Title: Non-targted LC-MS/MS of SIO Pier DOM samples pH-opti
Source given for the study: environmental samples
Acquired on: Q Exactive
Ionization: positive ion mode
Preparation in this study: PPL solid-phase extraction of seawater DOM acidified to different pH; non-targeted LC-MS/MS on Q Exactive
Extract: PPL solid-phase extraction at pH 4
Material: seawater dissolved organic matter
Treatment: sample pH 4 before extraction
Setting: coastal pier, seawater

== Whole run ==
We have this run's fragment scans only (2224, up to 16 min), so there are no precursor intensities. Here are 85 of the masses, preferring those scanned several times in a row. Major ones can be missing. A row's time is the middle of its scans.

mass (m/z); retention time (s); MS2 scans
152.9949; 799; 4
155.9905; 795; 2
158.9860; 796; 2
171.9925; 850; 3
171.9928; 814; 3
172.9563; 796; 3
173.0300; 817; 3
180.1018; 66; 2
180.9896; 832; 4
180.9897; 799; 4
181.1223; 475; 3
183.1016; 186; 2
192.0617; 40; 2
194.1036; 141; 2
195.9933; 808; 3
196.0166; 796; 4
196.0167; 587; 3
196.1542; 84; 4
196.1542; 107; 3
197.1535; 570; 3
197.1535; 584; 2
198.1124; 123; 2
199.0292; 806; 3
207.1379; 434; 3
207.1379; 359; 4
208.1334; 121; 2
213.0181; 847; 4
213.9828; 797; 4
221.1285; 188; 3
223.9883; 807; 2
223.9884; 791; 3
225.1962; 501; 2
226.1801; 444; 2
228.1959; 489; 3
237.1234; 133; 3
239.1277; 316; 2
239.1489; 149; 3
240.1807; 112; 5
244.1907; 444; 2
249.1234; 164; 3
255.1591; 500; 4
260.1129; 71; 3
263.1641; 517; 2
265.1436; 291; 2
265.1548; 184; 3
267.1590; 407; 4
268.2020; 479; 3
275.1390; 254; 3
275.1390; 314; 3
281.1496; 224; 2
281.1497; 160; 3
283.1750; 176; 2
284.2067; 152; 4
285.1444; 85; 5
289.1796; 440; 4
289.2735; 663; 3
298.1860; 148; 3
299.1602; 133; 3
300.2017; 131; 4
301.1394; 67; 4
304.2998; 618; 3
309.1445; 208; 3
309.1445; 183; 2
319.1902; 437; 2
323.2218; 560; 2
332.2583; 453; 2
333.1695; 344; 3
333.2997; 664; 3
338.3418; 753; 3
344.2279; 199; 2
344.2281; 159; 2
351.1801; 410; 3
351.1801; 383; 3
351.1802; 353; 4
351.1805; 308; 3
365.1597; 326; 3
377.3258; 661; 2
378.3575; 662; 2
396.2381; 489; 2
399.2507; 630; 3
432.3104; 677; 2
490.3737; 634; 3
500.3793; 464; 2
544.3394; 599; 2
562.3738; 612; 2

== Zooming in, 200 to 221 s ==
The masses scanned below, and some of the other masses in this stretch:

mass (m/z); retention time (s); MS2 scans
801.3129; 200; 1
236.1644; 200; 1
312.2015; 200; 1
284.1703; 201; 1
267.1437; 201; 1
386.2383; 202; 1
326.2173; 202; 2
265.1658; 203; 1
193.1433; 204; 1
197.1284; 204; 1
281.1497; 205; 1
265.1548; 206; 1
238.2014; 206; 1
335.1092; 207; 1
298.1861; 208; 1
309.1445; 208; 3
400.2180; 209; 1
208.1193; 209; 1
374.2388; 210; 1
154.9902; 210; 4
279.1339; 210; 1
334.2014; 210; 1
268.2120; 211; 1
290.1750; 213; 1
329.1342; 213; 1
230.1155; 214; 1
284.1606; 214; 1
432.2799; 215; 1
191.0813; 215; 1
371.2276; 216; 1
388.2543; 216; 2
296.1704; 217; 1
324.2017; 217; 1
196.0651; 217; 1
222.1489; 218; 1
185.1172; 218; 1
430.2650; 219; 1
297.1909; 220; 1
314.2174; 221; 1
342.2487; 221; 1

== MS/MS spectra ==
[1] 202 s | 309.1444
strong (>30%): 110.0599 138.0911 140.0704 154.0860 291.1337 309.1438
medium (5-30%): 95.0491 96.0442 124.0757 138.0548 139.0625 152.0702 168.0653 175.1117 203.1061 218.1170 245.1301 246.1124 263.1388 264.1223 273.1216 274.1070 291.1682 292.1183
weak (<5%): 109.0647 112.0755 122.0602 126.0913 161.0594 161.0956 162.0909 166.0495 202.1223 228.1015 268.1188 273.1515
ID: Composition C15H21N2O5+; not identified further. Confidence 0.98.
Assigned peaks: 95.0491: C6H7O+; 96.0442: C5H6NO+; 109.0647: C7H9O+; 110.0599: C6H8NO+; 112.0755: C6H10NO+; 122.0602: C7H8NO+; 124.0757: C7H10NO+; 126.0913: C7H12NO+; 138.0548: C7H8NO2+; 138.0911: C8H12NO+; 139.0625: C7H9NO2+•; 140.0704: C7H10NO2+; 152.0702: C8H10NO2+; 154.0860: C8H12NO2+; 161.0594: C10H9O2+; 161.0956: C11H13O+; 162.0909: C10H12NO+; 166.0495: C8H8NO3+; 168.0653: C8H10NO3+; 175.1117: C12H15O+; 202.1223: C13H16NO+; 203.1061: C13H15O2+; 218.1170: C13H16NO2+ (C2H5NO3 lost); 228.1015: C14H14NO2+; 246.1124: C14H16NO3+ (CH5NO2 lost); 263.1388: C14H19N2O3+ (CH2O2 lost); 264.1223: C14H18NO4+ (CH3NO lost); 274.1070: C15H16NO4+ (H2O + NH3 lost); 291.1337: C15H19N2O4+ (H2O lost); 292.1183: C15H18NO5+ (NH3 lost); 309.1438: C15H21N2O5+ precursor

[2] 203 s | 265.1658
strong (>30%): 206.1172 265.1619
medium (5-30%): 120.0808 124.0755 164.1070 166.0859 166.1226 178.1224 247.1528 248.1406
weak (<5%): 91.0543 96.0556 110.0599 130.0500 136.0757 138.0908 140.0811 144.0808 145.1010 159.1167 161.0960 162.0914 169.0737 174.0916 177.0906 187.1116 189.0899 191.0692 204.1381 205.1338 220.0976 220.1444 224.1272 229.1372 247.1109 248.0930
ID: By mass alone: 166.1226 C10H16NO+, 164.1070 C10H14NO+, 159.1167 C12H15+, 145.1010 C11H13+, 144.0808 C10H10N+, 136.0757 C8H10NO+, 124.0755 C7H10NO+, 120.0808 C8H10N+, 110.0599 C6H8NO+, 96.0556 C4H6N3+, 91.0543 C7H7+. Often a marker: 120.0808 (phenylalanine immonium); isomers are possible.

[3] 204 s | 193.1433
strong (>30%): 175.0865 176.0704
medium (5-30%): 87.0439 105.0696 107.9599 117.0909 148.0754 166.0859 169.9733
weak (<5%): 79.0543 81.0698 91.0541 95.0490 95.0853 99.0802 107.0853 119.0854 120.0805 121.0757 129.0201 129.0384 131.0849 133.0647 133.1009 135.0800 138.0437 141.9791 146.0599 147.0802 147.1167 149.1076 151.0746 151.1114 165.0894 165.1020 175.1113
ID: Best ion formula, uncertain: C9H21O4+. A better scan would help confirm this. Some main peaks are unassigned, so the spectrum may be mixed.

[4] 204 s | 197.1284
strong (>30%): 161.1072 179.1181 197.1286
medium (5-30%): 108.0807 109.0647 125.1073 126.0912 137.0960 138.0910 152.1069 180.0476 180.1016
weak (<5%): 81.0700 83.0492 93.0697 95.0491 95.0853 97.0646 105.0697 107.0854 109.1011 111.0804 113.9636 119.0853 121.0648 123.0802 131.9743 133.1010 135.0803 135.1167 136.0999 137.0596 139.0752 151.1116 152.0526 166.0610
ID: Composition C10H17N2O2+; not identified further. Confidence 1.00.
Assigned peaks: 81.0700: C6H9+; 93.0697: C7H9+; 95.0491: C6H7O+; 97.0646: C6H9O+; 107.0854: C8H11+ (C2H6N2O2 lost); 108.0807: C7H10N+ (C3H7NO2 lost); 109.0647: C7H9O+ (C3H8N2O lost); 109.1011: C8H13+ (C2H4N2O2 lost); 119.0853: C9H11+ (CH6N2O2 lost); 125.1073: C7H13N2+ (C3H4O2 lost); 126.0912: C7H12NO+ (C3H5NO lost); 137.0960: C9H13O+ (CH4N2O lost); 138.0910: C8H12NO+ (C2H5NO lost); 139.0752: C8H11O2+ (C2H6N2 lost); 152.1069: C9H14NO+ (CH3NO lost); 161.1072: C10H13N2+ (2 H2O lost); 179.1181: C10H15N2O+ (H2O lost); 180.1016: C10H14NO2+ (NH3 lost); 197.1286: C10H17N2O2+ precursor

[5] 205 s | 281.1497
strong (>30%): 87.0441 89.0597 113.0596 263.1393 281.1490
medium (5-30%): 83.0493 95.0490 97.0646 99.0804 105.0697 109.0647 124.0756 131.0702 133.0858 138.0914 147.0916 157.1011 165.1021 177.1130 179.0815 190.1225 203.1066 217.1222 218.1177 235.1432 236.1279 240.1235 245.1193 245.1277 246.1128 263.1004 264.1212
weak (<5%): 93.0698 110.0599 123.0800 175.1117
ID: Composition C14H21N2O4+; not identified further. Confidence 0.93.
Assigned peaks: 83.0493: C5H7O+; 87.0441: C4H7O2+; 93.0698: C7H9+; 95.0490: C6H7O+; 97.0646: C6H9O+; 99.0804: C6H11O+; 105.0697: C8H9+; 109.0647: C7H9O+; 110.0599: C6H8NO+; 113.0596: C6H9O2+; 123.0800: C8H11O+; 124.0756: C7H10NO+; 131.0702: C6H11O3+; 138.0914: C8H12NO+; 147.0916: C9H11N2+; 157.1011: C12H13+; 165.1021: C9H13N2O+; 175.1117: C12H15O+; 179.0815: C9H11N2O2+; 190.1225: C12H16NO+ (C2H5NO3 lost); 203.1066: C13H15O2+ (CH6N2O2 lost); 218.1177: C13H16NO2+ (CH5NO2 lost); 235.1432: C13H19N2O2+ (CH2O2 lost); 236.1279: C13H18NO3+ (CH3NO lost); 240.1235: C12H18NO4+ (C2H3N lost); 245.1277: C14H17N2O2+ (2 H2O lost); 246.1128: C14H16NO3+ (H2O + NH3 lost); 263.1393: C14H19N2O3+ (H2O lost); 281.1490: C14H21N2O4+ precursor

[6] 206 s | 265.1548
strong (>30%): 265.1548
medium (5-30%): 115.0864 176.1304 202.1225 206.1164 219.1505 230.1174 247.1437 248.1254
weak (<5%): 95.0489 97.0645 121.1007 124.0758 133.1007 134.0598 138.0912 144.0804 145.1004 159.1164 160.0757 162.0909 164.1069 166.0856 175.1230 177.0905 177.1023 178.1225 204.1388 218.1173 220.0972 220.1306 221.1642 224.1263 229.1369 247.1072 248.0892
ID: Composition C14H21N2O3+; not identified further. Confidence 0.99.
Assigned peaks: 95.0489: C6H7O+; 97.0645: C6H9O+; 115.0864: C5H11N2O+; 121.1007: C9H13+; 124.0758: C7H10NO+; 133.1007: C10H13+; 134.0598: C8H8NO+; 138.0912: C8H12NO+; 144.0804: C10H10N+; 145.1004: C11H13+; 159.1164: C12H15+; 160.0757: C10H10NO+; 162.0909: C10H12NO+; 164.1069: C10H14NO+; 166.0856: C9H12NO2+ (C5H9NO lost); 175.1230: C11H15N2+ (C3H6O3 lost); 176.1304: C11H16N2+•; 177.0905: C11H13O2+ (C3H8N2O lost); 177.1023: C10H13N2O+ (C4H8O2 lost); 178.1225: C11H16NO+ (C3H5NO2 lost); 202.1225: C13H16NO+ (CH5NO2 lost); 204.1388: C13H18NO+ (CH3NO2 lost); 218.1173: C13H16NO2+ (CH5NO lost); 220.0972: C12H14NO3+ (C2H7N lost); 221.1642: C13H21N2O+ (CO2 lost); 230.1174: C14H16NO2+ (H2O + NH3 lost); 247.1437: C14H19N2O2+ (H2O lost); 265.1548: C14H21N2O3+ precursor

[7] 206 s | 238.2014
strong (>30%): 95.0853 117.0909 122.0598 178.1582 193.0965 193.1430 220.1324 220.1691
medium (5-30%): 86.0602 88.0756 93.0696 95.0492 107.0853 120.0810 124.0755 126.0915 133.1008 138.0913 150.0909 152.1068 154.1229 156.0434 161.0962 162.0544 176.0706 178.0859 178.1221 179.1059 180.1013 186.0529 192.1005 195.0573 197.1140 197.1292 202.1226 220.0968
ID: Best ion formula, uncertain: C11H28NO4+. This spectrum alone may not be enough to confirm it.

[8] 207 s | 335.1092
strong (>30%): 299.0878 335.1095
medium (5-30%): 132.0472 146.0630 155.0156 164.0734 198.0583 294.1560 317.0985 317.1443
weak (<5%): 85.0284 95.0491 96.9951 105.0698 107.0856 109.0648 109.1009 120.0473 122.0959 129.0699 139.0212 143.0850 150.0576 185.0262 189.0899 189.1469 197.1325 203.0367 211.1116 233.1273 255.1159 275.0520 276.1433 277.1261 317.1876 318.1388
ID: Best ion formula, uncertain: C13H23N2O4S2+. Confidence 0.51.
Assigned peaks: 96.9951: CH5O3S+; 132.0472: C5H10NOS+; 146.0630: C6H12NOS+; 155.0156: C7H7O2S+; 164.0734: C6H14NO2S+; 198.0583: C9H12NO2S+; 203.0367: C8H11O4S+; 299.0878: C13H19N2O2S2+ (2 H2O lost); 317.0985: C13H21N2O3S2+ (H2O lost); 335.1095: C13H23N2O4S2+ precursor

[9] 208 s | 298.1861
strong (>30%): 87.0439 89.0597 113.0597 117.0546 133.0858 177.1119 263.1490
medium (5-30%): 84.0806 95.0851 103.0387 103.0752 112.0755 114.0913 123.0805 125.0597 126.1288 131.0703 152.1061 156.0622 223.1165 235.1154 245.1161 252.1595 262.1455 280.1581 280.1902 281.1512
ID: C12H28NO7+; most likely C12H24O7 as [M+NH4]+. No structure assigned. Confidence 0.93.
Candidates for C12H24O7 [M+NH4]+, with the chance of each: 13% O=C(CCOCCOCCOCCO)OCCCO (in silico); 87% none of these
Assigned peaks: 87.0439: C4H7O2+; 89.0597: C4H9O2+; 95.0851: C7H11+; 103.0387: C4H7O3+; 103.0752: C5H11O2+; 113.0597: C6H9O2+; 117.0546: C5H9O3+; 123.0805: C8H11O+; 125.0597: C7H9O2+; 131.0703: C6H11O3+; 133.0858: C6H13O3+; 152.1061: C9H14NO+; 177.1119: C8H17O4+; 223.1165: C9H19O6+ (C3H9NO lost); 263.1490: C12H23O6+ (H2O + NH3 lost)

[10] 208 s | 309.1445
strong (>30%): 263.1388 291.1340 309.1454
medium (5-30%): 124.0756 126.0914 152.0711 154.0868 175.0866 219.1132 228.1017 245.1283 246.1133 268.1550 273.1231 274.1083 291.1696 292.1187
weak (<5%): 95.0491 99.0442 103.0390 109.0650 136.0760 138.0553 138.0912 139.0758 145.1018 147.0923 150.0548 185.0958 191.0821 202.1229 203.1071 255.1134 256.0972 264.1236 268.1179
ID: Composition C15H21N2O5+; not identified further. Confidence 0.99.
Assigned peaks: 95.0491: C6H7O+; 99.0442: C5H7O2+; 103.0390: C4H7O3+; 109.0650: C7H9O+; 124.0756: C7H10NO+; 126.0914: C7H12NO+; 136.0760: C8H10NO+; 138.0553: C7H8NO2+; 138.0912: C8H12NO+; 139.0758: C8H11O2+; 145.1018: C11H13+; 147.0923: C9H11N2+; 150.0548: C8H8NO2+; 152.0711: C8H10NO2+; 154.0868: C8H12NO2+; 175.0866: C10H11N2O+; 185.0958: C13H13O+; 202.1229: C13H16NO+; 203.1071: C13H15O2+; 219.1132: C12H15N2O2+ (C3H6O3 lost); 228.1017: C14H14NO2+; 245.1283: C14H17N2O2+ (CH2O2 + H2O lost); 246.1133: C14H16NO3+ (CH5NO2 lost); 256.0972: C15H14NO3+ (2 H2O + NH3 lost); 263.1388: C14H19N2O3+ (CH2O2 lost); 264.1236: C14H18NO4+ (CH3NO lost); 268.1179: C13H18NO5+ (C2H3N lost); 273.1231: C15H17N2O3+ (2 H2O lost); 291.1340: C15H19N2O4+ (H2O lost); 292.1187: C15H18NO5+ (NH3 lost); 309.1454: C15H21N2O5+ precursor

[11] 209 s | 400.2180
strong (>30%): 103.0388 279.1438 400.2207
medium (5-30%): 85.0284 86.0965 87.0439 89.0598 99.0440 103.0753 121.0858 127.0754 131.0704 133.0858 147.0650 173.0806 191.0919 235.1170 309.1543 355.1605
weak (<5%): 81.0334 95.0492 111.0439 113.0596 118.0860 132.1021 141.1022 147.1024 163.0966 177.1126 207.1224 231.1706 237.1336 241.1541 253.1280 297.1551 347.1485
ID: C16H34NO10+; most likely C16H30O10 as [M+NH4]+. No structure assigned. A better scan would help confirm this. Confidence 0.86.
Candidates for C16H30O10 [M+NH4]+, with the chance of each: 11% COC(=O)CCOCCOCCOCCOCCOCCOCC(=O)O; 9% CCOC(=O)COCCOCCOCCOCCOCCOCC(=O)O (in silico); 80% none of these
Assigned peaks: 85.0284: C4H5O2+; 87.0439: C4H7O2+; 89.0598: C4H9O2+; 99.0440: C5H7O2+; 103.0388: C4H7O3+; 103.0753: C5H11O2+; 121.0858: C5H13O3+; 127.0754: C7H11O2+; 131.0704: C6H11O3+; 133.0858: C6H13O3+; 147.0650: C6H11O4+; 163.0966: C7H15O4+; 173.0806: C8H13O4+; 191.0919: C8H15O5+; 207.1224: C9H19O5+; 235.1170: C10H19O6+; 279.1438: C12H23O7+; 309.1543: C13H25O8+ (C3H9NO2 lost); 355.1605: C14H27O10+ (C2H7N lost); 400.2207: C16H34NO10+ precursor

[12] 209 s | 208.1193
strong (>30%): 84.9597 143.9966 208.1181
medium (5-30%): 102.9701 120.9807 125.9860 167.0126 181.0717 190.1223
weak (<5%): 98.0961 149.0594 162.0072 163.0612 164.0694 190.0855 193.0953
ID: Best ion formula, uncertain: C9H14N5O+. This spectrum alone may not be enough to confirm it. Some main peaks are unassigned, so the spectrum may be mixed.

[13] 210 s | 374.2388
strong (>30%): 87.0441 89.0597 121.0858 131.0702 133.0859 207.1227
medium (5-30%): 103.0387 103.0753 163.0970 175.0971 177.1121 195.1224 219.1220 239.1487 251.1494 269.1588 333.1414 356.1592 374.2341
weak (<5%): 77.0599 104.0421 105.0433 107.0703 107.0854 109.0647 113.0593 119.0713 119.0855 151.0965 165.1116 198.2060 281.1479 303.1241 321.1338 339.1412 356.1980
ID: C15H36NO9+; most likely C15H32O9 as [M+NH4]+. No structure assigned. Confidence 0.91.
Candidates for C15H32O9 [M+NH4]+, with the chance of each: 16% OCCOCCOCCOCCOCCOCCOCC(O)CO; 84% none of these
Assigned peaks: 87.0441: C4H7O2+; 89.0597: C4H9O2+; 103.0387: C4H7O3+; 103.0753: C5H11O2+; 121.0858: C5H13O3+; 131.0702: C6H11O3+; 133.0859: C6H13O3+; 151.0965: C6H15O4+; 163.0970: C7H15O4+; 175.0971: C8H15O4+; 177.1121: C8H17O4+; 195.1224: C8H19O5+; 239.1487: C10H23O6+; 269.1588: C11H25O7+; 374.2341: C15H36NO9+ precursor

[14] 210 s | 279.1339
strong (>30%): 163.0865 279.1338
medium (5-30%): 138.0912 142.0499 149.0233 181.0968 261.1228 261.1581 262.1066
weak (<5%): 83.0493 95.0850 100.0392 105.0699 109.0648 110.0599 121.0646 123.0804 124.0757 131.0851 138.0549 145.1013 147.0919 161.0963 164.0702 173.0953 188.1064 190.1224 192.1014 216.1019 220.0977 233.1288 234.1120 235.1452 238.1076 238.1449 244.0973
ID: Best ion formula, uncertain: C14H19N2O4+. Confidence 0.84.
Assigned peaks: 138.0912: C8H12NO+; 142.0499: C6H8NO3+; 149.0233: C8H5O3+; 163.0865: C9H11N2O+; 181.0968: C9H13N2O2+ (C5H6O2 lost); 261.1228: C14H17N2O3+ (H2O lost); 262.1066: C14H16NO4+ (NH3 lost); 279.1338: C14H19N2O4+ precursor

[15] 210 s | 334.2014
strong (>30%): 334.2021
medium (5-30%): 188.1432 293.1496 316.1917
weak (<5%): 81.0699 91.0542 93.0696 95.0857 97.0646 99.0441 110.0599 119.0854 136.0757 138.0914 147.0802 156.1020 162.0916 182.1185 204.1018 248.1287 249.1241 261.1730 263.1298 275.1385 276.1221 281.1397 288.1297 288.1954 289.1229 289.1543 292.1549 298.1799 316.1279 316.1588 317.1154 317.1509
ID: C19H28NO4+; most likely C19H27NO4 as [M+H]+. No structure assigned.

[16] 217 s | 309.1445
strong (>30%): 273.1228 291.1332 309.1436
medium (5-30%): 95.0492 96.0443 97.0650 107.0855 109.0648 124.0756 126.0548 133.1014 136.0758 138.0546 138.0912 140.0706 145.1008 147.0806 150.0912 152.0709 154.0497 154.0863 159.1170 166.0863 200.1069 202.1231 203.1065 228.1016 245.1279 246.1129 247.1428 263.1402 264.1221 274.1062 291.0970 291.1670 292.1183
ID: Composition C15H21N2O5+; not identified further. Confidence 0.97.
Assigned peaks: 95.0492: C6H7O+; 96.0443: C5H6NO+; 97.0650: C6H9O+; 107.0855: C8H11+; 109.0648: C7H9O+; 124.0756: C7H10NO+; 126.0548: C6H8NO2+; 133.1014: C10H13+; 136.0758: C8H10NO+; 138.0546: C7H8NO2+; 138.0912: C8H12NO+; 140.0706: C7H10NO2+; 145.1008: C11H13+; 147.0806: C10H11O+; 150.0912: C9H12NO+; 152.0709: C8H10NO2+; 154.0497: C7H8NO3+; 154.0863: C8H12NO2+; 159.1170: C12H15+; 166.0863: C9H12NO2+; 200.1069: C13H14NO+; 202.1231: C13H16NO+; 203.1065: C13H15O2+; 228.1016: C14H14NO2+; 245.1279: C14H17N2O2+ (CH2O2 + H2O lost); 246.1129: C14H16NO3+ (CH5NO2 lost); 264.1221: C14H18NO4+ (CH3NO lost); 273.1228: C15H17N2O3+ (2 H2O lost); 274.1062: C15H16NO4+ (H2O + NH3 lost); 291.1332: C15H19N2O4+ (H2O lost); 292.1183: C15H18NO5+ (NH3 lost); 309.1436: C15H21N2O5+ precursor

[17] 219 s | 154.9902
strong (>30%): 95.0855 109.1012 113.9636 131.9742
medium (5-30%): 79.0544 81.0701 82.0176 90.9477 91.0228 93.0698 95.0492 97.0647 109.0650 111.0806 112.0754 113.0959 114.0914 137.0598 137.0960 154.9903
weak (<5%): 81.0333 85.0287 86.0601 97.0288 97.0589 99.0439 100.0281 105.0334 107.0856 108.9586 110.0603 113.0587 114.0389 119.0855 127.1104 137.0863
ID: Reads as iron adduct ion (FeC4H7N2O+). Confidence 0.92.

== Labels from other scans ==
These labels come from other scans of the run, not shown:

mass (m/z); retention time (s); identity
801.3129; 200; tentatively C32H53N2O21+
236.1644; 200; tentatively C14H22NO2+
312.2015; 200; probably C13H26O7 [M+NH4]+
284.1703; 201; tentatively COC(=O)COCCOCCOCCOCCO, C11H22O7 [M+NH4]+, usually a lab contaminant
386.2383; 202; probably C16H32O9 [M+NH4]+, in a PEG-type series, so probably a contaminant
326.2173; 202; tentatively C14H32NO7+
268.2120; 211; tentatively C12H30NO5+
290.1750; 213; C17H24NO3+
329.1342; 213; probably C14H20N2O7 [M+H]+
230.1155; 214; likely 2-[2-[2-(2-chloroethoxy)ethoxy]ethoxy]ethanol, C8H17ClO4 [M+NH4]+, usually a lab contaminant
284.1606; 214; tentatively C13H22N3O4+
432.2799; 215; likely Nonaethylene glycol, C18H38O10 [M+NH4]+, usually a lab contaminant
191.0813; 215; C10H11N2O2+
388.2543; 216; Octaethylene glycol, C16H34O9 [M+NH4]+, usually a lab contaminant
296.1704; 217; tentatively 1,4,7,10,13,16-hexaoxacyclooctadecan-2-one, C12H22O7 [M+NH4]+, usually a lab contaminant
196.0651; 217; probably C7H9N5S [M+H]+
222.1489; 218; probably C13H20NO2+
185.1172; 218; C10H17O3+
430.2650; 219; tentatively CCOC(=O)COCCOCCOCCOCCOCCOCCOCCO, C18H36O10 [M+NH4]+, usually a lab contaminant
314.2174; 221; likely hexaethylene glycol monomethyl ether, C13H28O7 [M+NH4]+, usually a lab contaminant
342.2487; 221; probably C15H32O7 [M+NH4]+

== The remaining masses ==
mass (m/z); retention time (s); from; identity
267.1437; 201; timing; probably [M+H]+ of the molecule that gives 284.1703 (tentatively COC(=O)COCCOCCOCCOCCO), usually a lab contaminant
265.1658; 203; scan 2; unlabelled
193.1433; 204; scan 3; tentatively C9H21O4+ (the spectrum may be mixed)
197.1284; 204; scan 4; C10H17N2O2+
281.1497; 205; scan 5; C14H21N2O4+
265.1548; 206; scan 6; C14H21N2O3+
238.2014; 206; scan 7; tentatively C11H28NO4+
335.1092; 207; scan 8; tentatively C13H23N2O4S2+
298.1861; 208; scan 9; probably C12H24O7 [M+NH4]+, in a PEG-type series, so probably a contaminant
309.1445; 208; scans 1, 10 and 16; C15H21N2O5+
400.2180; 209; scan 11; probably C16H30O10 [M+NH4]+
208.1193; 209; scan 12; tentatively C9H14N5O+ (the spectrum may be mixed)
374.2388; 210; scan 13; probably C15H32O9 [M+NH4]+
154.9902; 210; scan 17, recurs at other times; probably an iron adduct ion (perhaps background, or a peak's tail)
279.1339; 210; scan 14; tentatively C14H19N2O4+
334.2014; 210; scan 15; probably C19H27NO4 [M+H]+
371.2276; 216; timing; probably [M+H]+ of the molecule that gives 388.2543 (Octaethylene glycol), usually a lab contaminant
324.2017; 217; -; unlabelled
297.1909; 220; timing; probably [M+H]+ of the molecule that gives 314.2174 (likely hexaethylene glycol monomethyl ether), usually a lab contaminant

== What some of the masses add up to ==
- At 201 s, 2 masses probably come from one molecule, tentatively COC(=O)COCCOCCOCCOCCO (C11H22O7), usually a lab contaminant: 284.1703 [M+NH4]+ and 267.1437 [M+H]+.
- At 216 s, 2 masses probably come from one molecule, Octaethylene glycol (C16H34O9), usually a lab contaminant: 388.2543 [M+NH4]+ and 371.2276 [M+H]+.
- At 221 s, 2 masses probably come from one molecule, likely hexaethylene glycol monomethyl ether (C13H28O7), usually a lab contaminant: 314.2174 [M+NH4]+ and 297.1909 [M+H]+.